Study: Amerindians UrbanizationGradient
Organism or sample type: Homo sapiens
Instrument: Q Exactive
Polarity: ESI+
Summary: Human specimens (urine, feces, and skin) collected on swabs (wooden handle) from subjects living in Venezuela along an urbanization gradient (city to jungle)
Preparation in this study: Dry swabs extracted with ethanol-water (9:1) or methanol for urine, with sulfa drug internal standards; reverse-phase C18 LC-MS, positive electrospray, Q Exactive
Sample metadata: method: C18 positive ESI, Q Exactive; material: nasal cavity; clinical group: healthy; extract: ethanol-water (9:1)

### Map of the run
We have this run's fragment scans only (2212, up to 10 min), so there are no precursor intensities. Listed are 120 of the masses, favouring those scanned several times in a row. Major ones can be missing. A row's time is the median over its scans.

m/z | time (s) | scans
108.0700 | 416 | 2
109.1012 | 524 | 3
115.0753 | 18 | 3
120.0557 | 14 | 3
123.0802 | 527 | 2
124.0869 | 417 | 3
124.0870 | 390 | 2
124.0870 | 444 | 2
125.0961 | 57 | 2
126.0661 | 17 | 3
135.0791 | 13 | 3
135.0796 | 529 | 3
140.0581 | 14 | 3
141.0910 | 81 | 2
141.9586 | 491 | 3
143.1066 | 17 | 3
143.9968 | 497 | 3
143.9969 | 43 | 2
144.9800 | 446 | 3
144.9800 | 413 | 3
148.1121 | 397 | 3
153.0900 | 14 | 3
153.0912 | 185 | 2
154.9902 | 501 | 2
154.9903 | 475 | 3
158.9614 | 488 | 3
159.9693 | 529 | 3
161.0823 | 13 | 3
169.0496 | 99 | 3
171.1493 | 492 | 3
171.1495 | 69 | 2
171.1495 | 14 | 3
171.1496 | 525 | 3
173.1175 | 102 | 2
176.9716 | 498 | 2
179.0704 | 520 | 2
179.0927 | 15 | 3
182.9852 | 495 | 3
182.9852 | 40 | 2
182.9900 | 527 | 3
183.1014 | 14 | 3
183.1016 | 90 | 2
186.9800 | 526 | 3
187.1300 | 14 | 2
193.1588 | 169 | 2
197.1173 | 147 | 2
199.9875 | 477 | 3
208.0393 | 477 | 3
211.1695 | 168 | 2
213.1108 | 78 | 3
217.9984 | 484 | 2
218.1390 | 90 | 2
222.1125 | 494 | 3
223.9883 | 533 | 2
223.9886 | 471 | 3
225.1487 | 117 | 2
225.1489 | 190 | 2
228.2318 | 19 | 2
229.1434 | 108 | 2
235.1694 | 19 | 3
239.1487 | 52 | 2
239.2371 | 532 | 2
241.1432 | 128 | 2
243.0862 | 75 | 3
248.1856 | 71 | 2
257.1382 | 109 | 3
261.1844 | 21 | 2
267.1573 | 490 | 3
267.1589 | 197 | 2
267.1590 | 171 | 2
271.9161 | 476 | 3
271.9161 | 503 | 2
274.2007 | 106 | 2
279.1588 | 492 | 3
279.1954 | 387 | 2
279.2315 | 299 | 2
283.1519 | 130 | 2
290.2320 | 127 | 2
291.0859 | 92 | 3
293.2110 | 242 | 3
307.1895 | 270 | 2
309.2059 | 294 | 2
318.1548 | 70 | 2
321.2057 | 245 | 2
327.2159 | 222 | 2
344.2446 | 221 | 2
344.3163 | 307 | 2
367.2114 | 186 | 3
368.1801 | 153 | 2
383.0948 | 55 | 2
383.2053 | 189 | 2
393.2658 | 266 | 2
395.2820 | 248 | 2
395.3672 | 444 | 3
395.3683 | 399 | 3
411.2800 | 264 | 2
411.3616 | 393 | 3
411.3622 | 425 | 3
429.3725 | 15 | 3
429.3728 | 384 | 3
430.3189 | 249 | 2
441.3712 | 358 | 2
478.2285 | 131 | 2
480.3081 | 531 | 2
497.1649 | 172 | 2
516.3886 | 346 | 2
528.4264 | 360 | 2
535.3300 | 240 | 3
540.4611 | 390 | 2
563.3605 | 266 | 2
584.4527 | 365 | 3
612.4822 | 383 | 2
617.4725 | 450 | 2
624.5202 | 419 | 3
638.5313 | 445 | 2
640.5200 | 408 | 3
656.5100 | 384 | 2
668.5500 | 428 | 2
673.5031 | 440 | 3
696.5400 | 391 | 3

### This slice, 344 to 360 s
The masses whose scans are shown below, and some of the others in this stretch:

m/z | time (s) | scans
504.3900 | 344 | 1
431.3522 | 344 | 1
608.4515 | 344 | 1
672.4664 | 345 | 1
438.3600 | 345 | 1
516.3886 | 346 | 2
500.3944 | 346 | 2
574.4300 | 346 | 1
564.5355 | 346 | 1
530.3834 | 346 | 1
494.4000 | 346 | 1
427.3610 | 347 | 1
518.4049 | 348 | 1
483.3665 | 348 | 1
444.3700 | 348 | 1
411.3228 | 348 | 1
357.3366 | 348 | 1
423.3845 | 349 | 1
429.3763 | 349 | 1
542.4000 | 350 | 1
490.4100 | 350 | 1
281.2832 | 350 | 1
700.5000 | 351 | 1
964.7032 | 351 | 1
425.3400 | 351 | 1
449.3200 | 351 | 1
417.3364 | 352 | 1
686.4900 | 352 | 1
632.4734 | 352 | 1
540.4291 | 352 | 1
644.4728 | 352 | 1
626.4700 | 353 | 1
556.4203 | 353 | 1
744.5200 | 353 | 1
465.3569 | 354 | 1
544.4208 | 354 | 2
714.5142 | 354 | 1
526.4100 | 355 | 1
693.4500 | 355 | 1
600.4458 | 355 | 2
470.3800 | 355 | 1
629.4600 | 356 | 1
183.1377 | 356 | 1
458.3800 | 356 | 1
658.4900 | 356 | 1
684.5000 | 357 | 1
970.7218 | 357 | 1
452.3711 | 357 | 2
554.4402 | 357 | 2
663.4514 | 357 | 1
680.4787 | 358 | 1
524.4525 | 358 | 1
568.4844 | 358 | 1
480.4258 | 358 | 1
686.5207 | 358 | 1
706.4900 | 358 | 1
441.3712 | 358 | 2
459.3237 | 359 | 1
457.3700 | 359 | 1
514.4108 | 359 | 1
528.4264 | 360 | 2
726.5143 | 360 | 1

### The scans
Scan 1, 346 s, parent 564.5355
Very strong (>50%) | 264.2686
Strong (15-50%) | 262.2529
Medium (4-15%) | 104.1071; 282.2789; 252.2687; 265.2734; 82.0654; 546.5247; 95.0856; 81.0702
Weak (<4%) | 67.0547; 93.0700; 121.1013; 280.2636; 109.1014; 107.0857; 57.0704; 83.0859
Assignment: Lipid: Cer 18:1;O2/18:1 (C36H69NO3, [M+H]+).
Peak assignments:
81.0702 = C6H9+
82.0654 = C5H8N+
95.0856 = C7H11+
252.2687 = C17H34N+
262.2529 = C18H32N+
264.2686 = C18H34N+
282.2789 = C18H36NO+
546.5247 = C36H68NO2+ (loss of H2O)

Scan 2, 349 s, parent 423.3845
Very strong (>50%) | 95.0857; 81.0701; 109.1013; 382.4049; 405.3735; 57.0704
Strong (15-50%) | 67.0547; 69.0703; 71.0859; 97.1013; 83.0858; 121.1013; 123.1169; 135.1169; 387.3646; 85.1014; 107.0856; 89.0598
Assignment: The ion is C27H51O3+. Estimated probability 0.98. Likely class: Fatty Acyls.
Peak assignments:
57.0704 = C4H9+
67.0547 = C5H7+
69.0703 = C5H9+
71.0859 = C5H11+
81.0701 = C6H9+
83.0858 = C6H11+
85.1014 = C6H13+
95.0857 = C7H11+
97.1013 = C7H13+
107.0856 = C8H11+
109.1013 = C8H13+
123.1169 = C9H15+
135.1169 = C10H15+
387.3646 = C27H47O+ (loss of 2 H2O)
405.3735 = C27H49O2+ (loss of H2O)

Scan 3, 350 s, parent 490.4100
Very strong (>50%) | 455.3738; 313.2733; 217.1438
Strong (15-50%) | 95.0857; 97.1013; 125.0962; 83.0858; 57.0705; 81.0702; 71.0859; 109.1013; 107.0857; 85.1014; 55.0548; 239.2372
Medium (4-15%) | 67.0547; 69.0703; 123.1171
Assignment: Tentative composition C27H56NO6+.
Peak assignments:
55.0548 = C4H7+
57.0705 = C4H9+
67.0547 = C5H7+
69.0703 = C5H9+
71.0859 = C5H11+
81.0702 = C6H9+
83.0858 = C6H11+
85.1014 = C6H13+
95.0857 = C7H11+
97.1013 = C7H13+
107.0857 = C8H11+
109.1013 = C8H13+
123.1171 = C9H15+
217.1438 = C11H21O4+
239.2372 = C16H31O+
313.2733 = C19H37O3+ (loss of C8H19NO3)
455.3738 = C27H51O5+ (loss of H2O + NH3)

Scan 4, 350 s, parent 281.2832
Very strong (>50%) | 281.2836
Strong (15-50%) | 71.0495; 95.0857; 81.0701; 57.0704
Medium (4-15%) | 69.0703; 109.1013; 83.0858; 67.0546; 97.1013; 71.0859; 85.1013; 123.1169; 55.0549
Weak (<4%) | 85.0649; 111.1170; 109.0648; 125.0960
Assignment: The ion is C19H37O+. Estimated probability 1.00.
Peak assignments:
55.0549 = C4H7+
57.0704 = C4H9+
67.0546 = C5H7+
69.0703 = C5H9+
71.0495 = C4H7O+
71.0859 = C5H11+
81.0701 = C6H9+
83.0858 = C6H11+ (loss of C13H26O)
85.0649 = C5H9O+ (loss of C14H28)
85.1013 = C6H13+ (loss of C13H24O)
95.0857 = C7H11+ (loss of C12H26O)
97.1013 = C7H13+ (loss of C12H24O)
109.1013 = C8H13+ (loss of C11H24O)
111.1170 = C8H15+ (loss of C11H22O)
123.1169 = C9H15+ (loss of C10H22O)
281.2836 = C19H37O+ (precursor)

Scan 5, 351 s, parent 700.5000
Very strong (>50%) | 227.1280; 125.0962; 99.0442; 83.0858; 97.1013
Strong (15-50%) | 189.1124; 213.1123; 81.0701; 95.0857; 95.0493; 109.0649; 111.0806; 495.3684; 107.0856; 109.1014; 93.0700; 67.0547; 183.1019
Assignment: Tentative composition C38H70NO10+.
Peak assignments:
67.0547 = C5H7+
81.0701 = C6H9+
83.0858 = C6H11+
93.0700 = C7H9+
95.0493 = C6H7O+
95.0857 = C7H11+
97.1013 = C7H13+
99.0442 = C5H7O2+
107.0856 = C8H11+
109.0649 = C7H9O+
109.1014 = C8H13+
111.0806 = C7H11O+
183.1019 = C10H15O3+
189.1124 = C9H17O4+
213.1123 = C11H17O4+
227.1280 = C12H19O4+
495.3684 = C29H51O6+

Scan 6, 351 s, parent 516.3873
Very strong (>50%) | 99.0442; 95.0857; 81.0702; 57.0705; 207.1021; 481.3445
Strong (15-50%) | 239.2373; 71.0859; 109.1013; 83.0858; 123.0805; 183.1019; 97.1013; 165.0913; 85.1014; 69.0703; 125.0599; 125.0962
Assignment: C28H54NO7+; most likely C28H50O7 as [M+NH4]+. No structure assigned. Estimated probability 0.81.
Peak assignments:
57.0705 = C4H9+
69.0703 = C5H9+
71.0859 = C5H11+
81.0702 = C6H9+
83.0858 = C6H11+
85.1014 = C6H13+
95.0857 = C7H11+
97.1013 = C7H13+
99.0442 = C5H7O2+
109.1013 = C8H13+
125.0599 = C7H9O2+
165.0913 = C10H13O2+
183.1019 = C10H15O3+
207.1021 = C12H15O3+
239.2373 = C16H31O+

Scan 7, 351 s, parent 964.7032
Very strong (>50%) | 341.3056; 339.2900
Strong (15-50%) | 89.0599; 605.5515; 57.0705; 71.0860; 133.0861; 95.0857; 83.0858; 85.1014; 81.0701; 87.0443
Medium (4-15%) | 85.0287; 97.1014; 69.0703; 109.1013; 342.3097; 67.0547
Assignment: C48H100NO17+; most likely C48H96O17 as [M+NH4]+. No structure assigned. The selected precursor is its M+2 isotope peak. Estimated probability 0.77.

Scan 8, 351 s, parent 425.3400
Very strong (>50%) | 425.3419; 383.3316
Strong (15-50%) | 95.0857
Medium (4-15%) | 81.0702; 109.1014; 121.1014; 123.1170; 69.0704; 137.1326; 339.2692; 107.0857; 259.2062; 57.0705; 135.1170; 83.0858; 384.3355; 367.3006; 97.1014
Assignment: Tentative composition C29H45O2+. This scan alone may not settle the call. Estimated probability 0.83.
Peak assignments:
57.0705 = C4H9+
69.0704 = C5H9+
81.0702 = C6H9+
83.0858 = C6H11+
95.0857 = C7H11+
97.1014 = C7H13+
107.0857 = C8H11+
109.1014 = C8H13+
123.1170 = C9H15+
135.1170 = C10H15+
137.1326 = C10H17+
259.2062 = C18H27O+ (loss of C11H18O)
339.2692 = C24H35O+ (loss of C5H10O)
367.3006 = C26H39O+ (loss of C3H6O)
383.3316 = C27H43O+ (loss of C2H2O)
425.3419 = C29H45O2+ (precursor)

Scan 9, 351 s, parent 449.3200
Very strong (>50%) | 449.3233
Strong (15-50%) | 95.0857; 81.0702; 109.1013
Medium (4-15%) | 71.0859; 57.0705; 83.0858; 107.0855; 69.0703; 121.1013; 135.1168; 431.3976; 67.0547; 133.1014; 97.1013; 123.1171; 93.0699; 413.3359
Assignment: Small ions: 135.1168 C10H15+, 123.1171 C9H15+, 109.1013 C8H13+, 107.0855 C8H11+, 97.1013 C7H13+, 95.0857 C7H11+, 93.0699 C7H9+, 83.0858 C6H11+, 81.0702 C6H9+, 71.0859 C5H11+, 69.0703 C5H9+, 67.0547 C5H7+, 57.0705 C4H9+. Candidate ion formulas, none certain: C34H41+ 0.23.

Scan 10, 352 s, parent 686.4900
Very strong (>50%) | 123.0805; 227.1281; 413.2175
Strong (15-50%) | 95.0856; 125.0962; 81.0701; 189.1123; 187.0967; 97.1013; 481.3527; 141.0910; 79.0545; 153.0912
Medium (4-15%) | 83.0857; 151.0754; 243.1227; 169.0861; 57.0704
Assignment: Small ions: 97.1013 C7H13+, 95.0856 C7H11+, 83.0857 C6H11+, 81.0701 C6H9+, 79.0545 C6H7+, 57.0704 C4H9+.

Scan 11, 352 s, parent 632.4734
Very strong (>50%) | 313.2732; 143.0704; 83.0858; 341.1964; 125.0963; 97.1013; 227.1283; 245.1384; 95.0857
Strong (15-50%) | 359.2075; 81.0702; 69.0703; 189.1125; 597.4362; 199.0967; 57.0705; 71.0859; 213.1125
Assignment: Tentative composition C34H66NO9+.
Peak assignments:
57.0705 = C4H9+
69.0703 = C5H9+
71.0859 = C5H11+
81.0702 = C6H9+
83.0858 = C6H11+
95.0857 = C7H11+
97.1013 = C7H13+
143.0704 = C7H11O3+
189.1125 = C9H17O4+
199.0967 = C10H15O4+
213.1125 = C11H17O4+
227.1283 = C12H19O4+
245.1384 = C12H21O5+
313.2732 = C19H37O3+
341.1964 = C18H29O6+
359.2075 = C18H31O7+
597.4362 = C34H61O8+ (loss of H2O + NH3)

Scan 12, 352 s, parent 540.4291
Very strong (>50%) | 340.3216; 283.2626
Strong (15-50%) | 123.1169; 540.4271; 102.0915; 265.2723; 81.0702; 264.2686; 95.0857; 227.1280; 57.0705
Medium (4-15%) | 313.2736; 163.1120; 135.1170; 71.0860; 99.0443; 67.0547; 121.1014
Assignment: Tentative composition C31H58NO6+. Estimated probability 0.81.
Peak assignments:
57.0705 = C4H9+
67.0547 = C5H7+
71.0860 = C5H11+
81.0702 = C6H9+
95.0857 = C7H11+
99.0443 = C5H7O2+
102.0915 = C5H12NO+
123.1169 = C9H15+
135.1170 = C10H15+
163.1120 = C11H15O+
227.1280 = C12H19O4+
264.2686 = C18H34N+
283.2626 = C18H35O2+
313.2736 = C19H37O3+
340.3216 = C21H42NO2+
540.4271 = C31H58NO6+ (precursor)

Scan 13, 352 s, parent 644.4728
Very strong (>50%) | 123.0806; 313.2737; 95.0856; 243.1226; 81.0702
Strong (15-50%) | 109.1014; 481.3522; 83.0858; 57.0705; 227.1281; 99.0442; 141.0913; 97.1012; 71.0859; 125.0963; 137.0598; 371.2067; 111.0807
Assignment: C35H66NO9+; most likely C35H62O9 as [M+NH4]+. No structure assigned. Estimated probability 0.78.
Peak assignments:
57.0705 = C4H9+
71.0859 = C5H11+
81.0702 = C6H9+
83.0858 = C6H11+
95.0856 = C7H11+
97.1012 = C7H13+
99.0442 = C5H7O2+
109.1014 = C8H13+
111.0807 = C7H11O+
137.0598 = C8H9O2+
141.0913 = C8H13O2+
227.1281 = C12H19O4+
243.1226 = C12H19O5+
313.2737 = C19H37O3+
371.2067 = C19H31O7+
481.3522 = C28H49O6+ (loss of C7H17NO3)

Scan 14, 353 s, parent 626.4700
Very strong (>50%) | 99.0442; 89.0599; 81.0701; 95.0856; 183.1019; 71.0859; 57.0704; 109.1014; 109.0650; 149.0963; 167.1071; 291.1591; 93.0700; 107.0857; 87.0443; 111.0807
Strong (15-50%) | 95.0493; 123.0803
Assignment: Small ions: 111.0807 C7H11O+, 109.1014 C8H13+, 107.0857 C8H11+, 95.0856 C7H11+, 93.0700 C7H9+, 89.0599 C4H9O2+, 87.0443 C4H7O2+, 81.0701 C6H9+, 71.0859 C5H11+, 57.0704 C4H9+. Possible markers: 89.0599 (polyethylene glycol unit).

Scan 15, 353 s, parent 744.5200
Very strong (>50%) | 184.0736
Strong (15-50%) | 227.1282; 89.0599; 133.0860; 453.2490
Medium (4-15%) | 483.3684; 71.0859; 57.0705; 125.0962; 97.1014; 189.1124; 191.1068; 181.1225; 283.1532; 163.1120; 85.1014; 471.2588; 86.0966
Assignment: Small ions: 97.1014 C7H13+, 89.0599 C4H9O2+, 86.0966 C5H12N+, 85.1014 C6H13+, 71.0859 C5H11+, 57.0705 C4H9+. Possible markers: 89.0599 (polyethylene glycol unit). Candidate ion formulas, none certain: C40H75NO9P+ 0.36.

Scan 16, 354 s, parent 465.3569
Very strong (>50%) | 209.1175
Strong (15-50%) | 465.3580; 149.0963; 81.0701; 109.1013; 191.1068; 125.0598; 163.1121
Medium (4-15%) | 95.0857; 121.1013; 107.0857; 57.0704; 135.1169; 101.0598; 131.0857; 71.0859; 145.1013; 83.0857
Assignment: Tentative composition C28H49O5+. May be an in-source fragment. Estimated probability 0.85.
Peak assignments:
57.0704 = C4H9+
71.0859 = C5H11+
81.0701 = C6H9+
83.0857 = C6H11+
95.0857 = C7H11+
101.0598 = C5H9O2+
107.0857 = C8H11+
109.1013 = C8H13+
125.0598 = C7H9O2+
131.0857 = C10H11+
135.1169 = C10H15+
145.1013 = C11H13+
149.0963 = C10H13O+
163.1121 = C11H15O+
191.1068 = C12H15O2+
209.1175 = C12H17O3+
465.3580 = C28H49O5+ (precursor)

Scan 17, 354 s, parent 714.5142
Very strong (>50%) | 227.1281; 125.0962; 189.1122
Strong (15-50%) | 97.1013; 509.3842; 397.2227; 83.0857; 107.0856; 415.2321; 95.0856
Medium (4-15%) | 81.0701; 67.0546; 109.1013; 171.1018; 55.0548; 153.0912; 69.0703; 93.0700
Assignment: Tentative composition C39H72NO10+.
Peak assignments:
55.0548 = C4H7+
67.0546 = C5H7+
69.0703 = C5H9+
81.0701 = C6H9+
83.0857 = C6H11+
93.0700 = C7H9+
95.0856 = C7H11+
97.1013 = C7H13+
107.0856 = C8H11+
109.1013 = C8H13+
153.0912 = C9H13O2+
171.1018 = C9H15O3+
189.1122 = C9H17O4+
227.1281 = C12H19O4+
397.2227 = C21H33O7+
415.2321 = C21H35O8+
509.3842 = C30H53O6+

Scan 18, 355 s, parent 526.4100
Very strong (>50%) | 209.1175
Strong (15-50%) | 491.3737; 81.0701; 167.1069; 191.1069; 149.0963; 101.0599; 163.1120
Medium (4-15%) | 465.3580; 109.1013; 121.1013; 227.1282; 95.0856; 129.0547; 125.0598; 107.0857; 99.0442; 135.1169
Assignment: C30H56NO6+; most likely C30H52O6 as [M+NH4]+. No structure assigned. Estimated probability 0.78.
Peak assignments:
81.0701 = C6H9+
95.0856 = C7H11+
99.0442 = C5H7O2+
101.0599 = C5H9O2+
107.0857 = C8H11+
109.1013 = C8H13+
125.0598 = C7H9O2+
129.0547 = C6H9O3+
135.1169 = C10H15+
149.0963 = C10H13O+
163.1120 = C11H15O+
167.1069 = C10H15O2+
191.1069 = C12H15O2+
209.1175 = C12H17O3+
227.1282 = C12H19O4+
465.3580 = C28H49O5+ (loss of C2H7NO)
491.3737 = C30H51O5+ (loss of H2O + NH3)

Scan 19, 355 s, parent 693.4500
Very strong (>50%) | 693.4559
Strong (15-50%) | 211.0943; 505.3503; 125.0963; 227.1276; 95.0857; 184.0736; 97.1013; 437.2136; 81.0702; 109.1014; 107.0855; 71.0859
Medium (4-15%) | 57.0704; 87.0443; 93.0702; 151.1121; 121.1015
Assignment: Small ions: 151.1121 C10H15O+, 109.1014 C8H13+, 107.0855 C8H11+, 97.1013 C7H13+, 95.0857 C7H11+, 93.0702 C7H9+, 87.0443 C4H7O2+, 81.0702 C6H9+, 71.0859 C5H11+, 57.0704 C4H9+.

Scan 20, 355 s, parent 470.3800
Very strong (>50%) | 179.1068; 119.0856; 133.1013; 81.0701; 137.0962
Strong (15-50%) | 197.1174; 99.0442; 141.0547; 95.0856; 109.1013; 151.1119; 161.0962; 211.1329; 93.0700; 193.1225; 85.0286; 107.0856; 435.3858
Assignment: Small ions: 119.0856 C9H11+, 109.1013 C8H13+, 107.0856 C8H11+, 95.0856 C7H11+, 93.0700 C7H9+, 85.0286 C4H5O2+, 81.0701 C6H9+.

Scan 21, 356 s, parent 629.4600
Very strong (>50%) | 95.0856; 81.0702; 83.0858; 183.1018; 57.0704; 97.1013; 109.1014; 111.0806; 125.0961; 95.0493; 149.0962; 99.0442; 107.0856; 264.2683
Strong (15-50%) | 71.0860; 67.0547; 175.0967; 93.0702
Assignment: Tentative composition C35H65O9+. This ion alone may not settle the call. Estimated probability 0.68.
Peak assignments:
57.0704 = C4H9+
67.0547 = C5H7+
71.0860 = C5H11+
81.0702 = C6H9+
83.0858 = C6H11+
93.0702 = C7H9+
95.0493 = C6H7O+
95.0856 = C7H11+
97.1013 = C7H13+
99.0442 = C5H7O2+
107.0856 = C8H11+
109.1014 = C8H13+
111.0806 = C7H11O+
149.0962 = C10H13O+
175.0967 = C8H15O4+
183.1018 = C10H15O3+

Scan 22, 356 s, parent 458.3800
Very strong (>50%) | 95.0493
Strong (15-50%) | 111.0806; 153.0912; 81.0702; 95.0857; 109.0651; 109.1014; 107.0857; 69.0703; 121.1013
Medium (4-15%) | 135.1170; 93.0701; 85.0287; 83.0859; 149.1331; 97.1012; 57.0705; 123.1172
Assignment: Tentative composition C24H53NNaO5+. This ion alone may not settle the call. Estimated probability 0.74.
Peak assignments:
57.0705 = C4H9+
69.0703 = C5H9+
81.0702 = C6H9+
83.0859 = C6H11+
85.0287 = C4H5O2+
93.0701 = C7H9+
95.0493 = C6H7O+
95.0857 = C7H11+
97.1012 = C7H13+
107.0857 = C8H11+
109.0651 = C7H9O+
109.1014 = C8H13+
111.0806 = C7H11O+
123.1172 = C9H15+
135.1170 = C10H15+
149.1331 = C11H17+
153.0912 = C9H13O2+

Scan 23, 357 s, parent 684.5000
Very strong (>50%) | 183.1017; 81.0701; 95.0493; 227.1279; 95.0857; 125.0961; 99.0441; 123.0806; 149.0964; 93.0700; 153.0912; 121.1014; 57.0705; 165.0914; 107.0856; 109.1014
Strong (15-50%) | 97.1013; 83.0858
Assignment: Small ions: 109.1014 C8H13+, 107.0856 C8H11+, 97.1013 C7H13+, 95.0857 C7H11+, 93.0700 C7H9+, 83.0858 C6H11+, 81.0701 C6H9+, 57.0705 C4H9+. Candidate ion formulas, none certain: C45H66NO4+ 0.35.

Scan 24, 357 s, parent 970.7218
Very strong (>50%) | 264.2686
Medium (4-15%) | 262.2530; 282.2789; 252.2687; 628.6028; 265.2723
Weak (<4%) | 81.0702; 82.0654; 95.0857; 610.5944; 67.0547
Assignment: C54H100NO13+; most likely C54H99NO13 as [M+H]+. No structure assigned. Estimated probability 0.97. Likely class: Sphingolipids.
Peak assignments:
252.2687 = C17H34N+
262.2530 = C18H32N+
264.2686 = C18H34N+
282.2789 = C18H36NO+
628.6028 = C42H78NO2+

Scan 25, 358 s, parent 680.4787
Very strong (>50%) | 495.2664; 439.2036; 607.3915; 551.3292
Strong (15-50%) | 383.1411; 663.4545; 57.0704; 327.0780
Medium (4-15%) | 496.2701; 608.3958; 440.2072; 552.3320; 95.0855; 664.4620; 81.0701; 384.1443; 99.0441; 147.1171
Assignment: [M+NH4]+ of C42H63O4P, probably Tris(2,4-di-tert-butylphenyl)phosphate, CC(C)(C)c1ccc(OP(=O)(Oc2ccc(C(C)(C)C)cc2C(C)(C)C)Oc2ccc(C(C)(C)C)cc2C(C)(C)C)c(C(C)(C)C)c1. Estimated probability 0.84. Likely class: Organic phosphoric acids and derivatives.
Ranked candidates for C42H63O4P [M+NH4]+:
Tris(2,4-di-tert-butylphenyl)phosphate, CC(C)(C)c1ccc(OP(=O)(Oc2ccc(C(C)(C)C)cc2C(C)(C)C)Oc2ccc(C(C)(C)C)cc2C(C)(C)C)c(C(C)(C)C)c1, p=0.84
not listed, p=0.16
Peak assignments:
57.0704 = C4H9+
81.0701 = C6H9+
95.0855 = C7H11+
147.1171 = C11H15+
327.0780 = C18H16O4P+
383.1411 = C22H24O4P+
439.2036 = C26H32O4P+
495.2664 = C30H40O4P+ (loss of C12H27N)
551.3292 = C34H48O4P+ (loss of C8H19N)
607.3915 = C38H56O4P+ (loss of C4H11N)
663.4545 = C42H64O4P+ (loss of NH3)

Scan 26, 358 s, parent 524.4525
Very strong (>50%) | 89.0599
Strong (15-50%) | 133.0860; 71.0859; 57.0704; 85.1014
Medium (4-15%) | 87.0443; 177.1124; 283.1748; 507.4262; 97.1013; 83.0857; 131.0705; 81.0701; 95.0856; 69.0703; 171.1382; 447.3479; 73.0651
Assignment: [M+NH4]+ of C28H58O7; a weak lead is CCCCCCCCCCCCCCCCOCCOCCOCCOCCOCCOCCO or something close to it. Estimated probability 0.64. Likely class: Organooxygen compounds.
Peak assignments:
57.0704 = C4H9+
69.0703 = C5H9+
71.0859 = C5H11+
73.0651 = C4H9O+
81.0701 = C6H9+
83.0857 = C6H11+
85.1014 = C6H13+
87.0443 = C4H7O2+
95.0856 = C7H11+
97.1013 = C7H13+
131.0705 = C6H11O3+
171.1382 = C10H19O2+
283.1748 = C12H27O7+
507.4262 = C28H59O7+ (loss of NH3)

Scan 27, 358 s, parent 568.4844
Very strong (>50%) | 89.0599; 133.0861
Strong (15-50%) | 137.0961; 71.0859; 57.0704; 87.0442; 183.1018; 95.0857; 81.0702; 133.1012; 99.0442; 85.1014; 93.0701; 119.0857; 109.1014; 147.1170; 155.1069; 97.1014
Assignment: Small ions: 147.1170 C11H15+, 119.0857 C9H11+, 109.1014 C8H13+, 97.1014 C7H13+, 95.0857 C7H11+, 93.0701 C7H9+, 89.0599 C4H9O2+, 87.0442 C4H7O2+, 85.1014 C6H13+, 81.0702 C6H9+, 71.0859 C5H11+, 57.0704 C4H9+. Possible markers: 89.0599 (polyethylene glycol unit).

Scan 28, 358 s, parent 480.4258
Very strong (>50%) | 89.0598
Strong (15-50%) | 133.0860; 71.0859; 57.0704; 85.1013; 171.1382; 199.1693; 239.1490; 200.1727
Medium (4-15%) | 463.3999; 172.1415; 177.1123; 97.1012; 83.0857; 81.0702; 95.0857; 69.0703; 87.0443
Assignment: C26H58NO6+; most likely C26H54O6 as [M+NH4]+. No structure assigned. Estimated probability 0.96. Likely class: Organooxygen compounds.
Ranked candidates for C26H54O6 [M+NH4]+:
2-[2-[2-[2-(2-hexadecoxyethoxy)ethoxy]ethoxy]ethoxy]ethanol, CCCCCCCCCCCCCCCCOCCOCCOCCOCCOCCO, p=0.48
not listed, p=0.52
Peak assignments:
57.0704 = C4H9+
69.0703 = C5H9+
71.0859 = C5H11+
81.0702 = C6H9+
83.0857 = C6H11+
85.1013 = C6H13+
87.0443 = C4H7O2+
95.0857 = C7H11+
97.1012 = C7H13+
171.1382 = C10H19O2+
199.1693 = C12H23O2+
239.1490 = C10H23O6+
463.3999 = C26H55O6+ (loss of NH3)

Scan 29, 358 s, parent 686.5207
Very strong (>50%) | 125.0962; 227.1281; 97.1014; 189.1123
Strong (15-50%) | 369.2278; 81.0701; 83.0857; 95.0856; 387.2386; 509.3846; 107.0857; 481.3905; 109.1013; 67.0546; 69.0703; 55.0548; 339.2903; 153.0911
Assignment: Tentative composition C38H72NO9+.
Peak assignments:
55.0548 = C4H7+
67.0546 = C5H7+
69.0703 = C5H9+
81.0701 = C6H9+
83.0857 = C6H11+
95.0856 = C7H11+
97.1014 = C7H13+
107.0857 = C8H11+
109.1013 = C8H13+
153.0911 = C9H13O2+
189.1123 = C9H17O4+
227.1281 = C12H19O4+
339.2903 = C21H39O3+
369.2278 = C20H33O6+
387.2386 = C20H35O7+
481.3905 = C29H53O5+
509.3846 = C30H53O6+ (loss of C8H19NO3)

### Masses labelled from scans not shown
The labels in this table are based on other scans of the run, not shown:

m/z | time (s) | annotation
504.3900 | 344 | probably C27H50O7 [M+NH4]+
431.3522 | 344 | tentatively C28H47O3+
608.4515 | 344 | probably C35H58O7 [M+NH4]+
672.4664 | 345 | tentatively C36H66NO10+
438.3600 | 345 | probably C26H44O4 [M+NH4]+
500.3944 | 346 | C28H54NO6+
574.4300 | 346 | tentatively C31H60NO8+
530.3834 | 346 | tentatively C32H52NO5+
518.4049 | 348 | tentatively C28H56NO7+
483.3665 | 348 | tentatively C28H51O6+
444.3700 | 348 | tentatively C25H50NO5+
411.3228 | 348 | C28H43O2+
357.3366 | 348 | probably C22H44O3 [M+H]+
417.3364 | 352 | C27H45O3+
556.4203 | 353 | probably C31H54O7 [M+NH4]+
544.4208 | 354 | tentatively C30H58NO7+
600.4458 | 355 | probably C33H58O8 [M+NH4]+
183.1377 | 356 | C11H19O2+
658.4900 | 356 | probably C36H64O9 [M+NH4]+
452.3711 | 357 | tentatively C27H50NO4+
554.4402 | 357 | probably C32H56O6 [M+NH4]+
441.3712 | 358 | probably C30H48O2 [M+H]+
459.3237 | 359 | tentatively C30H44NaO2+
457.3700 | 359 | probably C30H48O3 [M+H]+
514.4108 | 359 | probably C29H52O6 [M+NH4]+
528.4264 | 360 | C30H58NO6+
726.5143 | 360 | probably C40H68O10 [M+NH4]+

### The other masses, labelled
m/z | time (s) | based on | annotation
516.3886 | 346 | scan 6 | probably C28H50O7 [M+NH4]+
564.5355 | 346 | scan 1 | Cer 18:1;O2/18:1, C36H69NO3 [M+H]+
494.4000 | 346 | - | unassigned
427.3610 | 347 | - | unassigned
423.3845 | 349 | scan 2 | C27H51O3+
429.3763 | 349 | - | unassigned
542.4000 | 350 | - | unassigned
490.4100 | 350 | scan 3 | tentatively C27H56NO6+
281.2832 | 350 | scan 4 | C19H37O+
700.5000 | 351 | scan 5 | tentatively C38H70NO10+
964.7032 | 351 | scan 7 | perhaps an isotope peak of C48H100NO17+
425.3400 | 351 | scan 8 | tentatively C29H45O2+
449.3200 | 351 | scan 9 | unassigned
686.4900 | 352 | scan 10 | unassigned
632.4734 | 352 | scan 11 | tentatively C34H66NO9+
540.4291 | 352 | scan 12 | tentatively C31H58NO6+
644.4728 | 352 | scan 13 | probably C35H62O9 [M+NH4]+
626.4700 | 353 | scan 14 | unassigned
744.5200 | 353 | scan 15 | unassigned
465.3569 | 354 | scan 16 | tentatively C28H49O5+
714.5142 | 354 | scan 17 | tentatively C39H72NO10+
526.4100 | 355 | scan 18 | probably C30H52O6 [M+NH4]+
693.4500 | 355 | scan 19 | unassigned
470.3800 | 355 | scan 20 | unassigned
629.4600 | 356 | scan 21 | tentatively C35H65O9+
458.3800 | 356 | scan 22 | tentatively C24H53NNaO5+
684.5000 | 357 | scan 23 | unassigned
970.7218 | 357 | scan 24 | probably C54H99NO13 [M+H]+
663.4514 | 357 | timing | probably [M+H]+ of the molecule that gives 680.4787 (likely Tris(2,4-di-tert-butylphenyl)phosphate), usually a lab contaminant
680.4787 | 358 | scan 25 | likely Tris(2,4-di-tert-butylphenyl)phosphate, C42H63O4P [M+NH4]+, usually a lab contaminant
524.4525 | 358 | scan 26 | tentatively CCCCCCCCCCCCCCCCOCCOCCOCCOCCOCCOCCO or an isomer, C28H58O7 [M+NH4]+, usually a lab contaminant
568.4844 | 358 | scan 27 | unassigned
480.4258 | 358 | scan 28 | probably C26H54O6 [M+NH4]+
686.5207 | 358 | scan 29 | tentatively C38H72NO9+
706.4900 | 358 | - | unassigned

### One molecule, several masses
- At 358 s, 2 masses probably come from one molecule, likely Tris(2,4-di-tert-butylphenyl)phosphate (C42H63O4P), usually a lab contaminant: 680.4787 [M+NH4]+ and 663.4514 [M+H]+.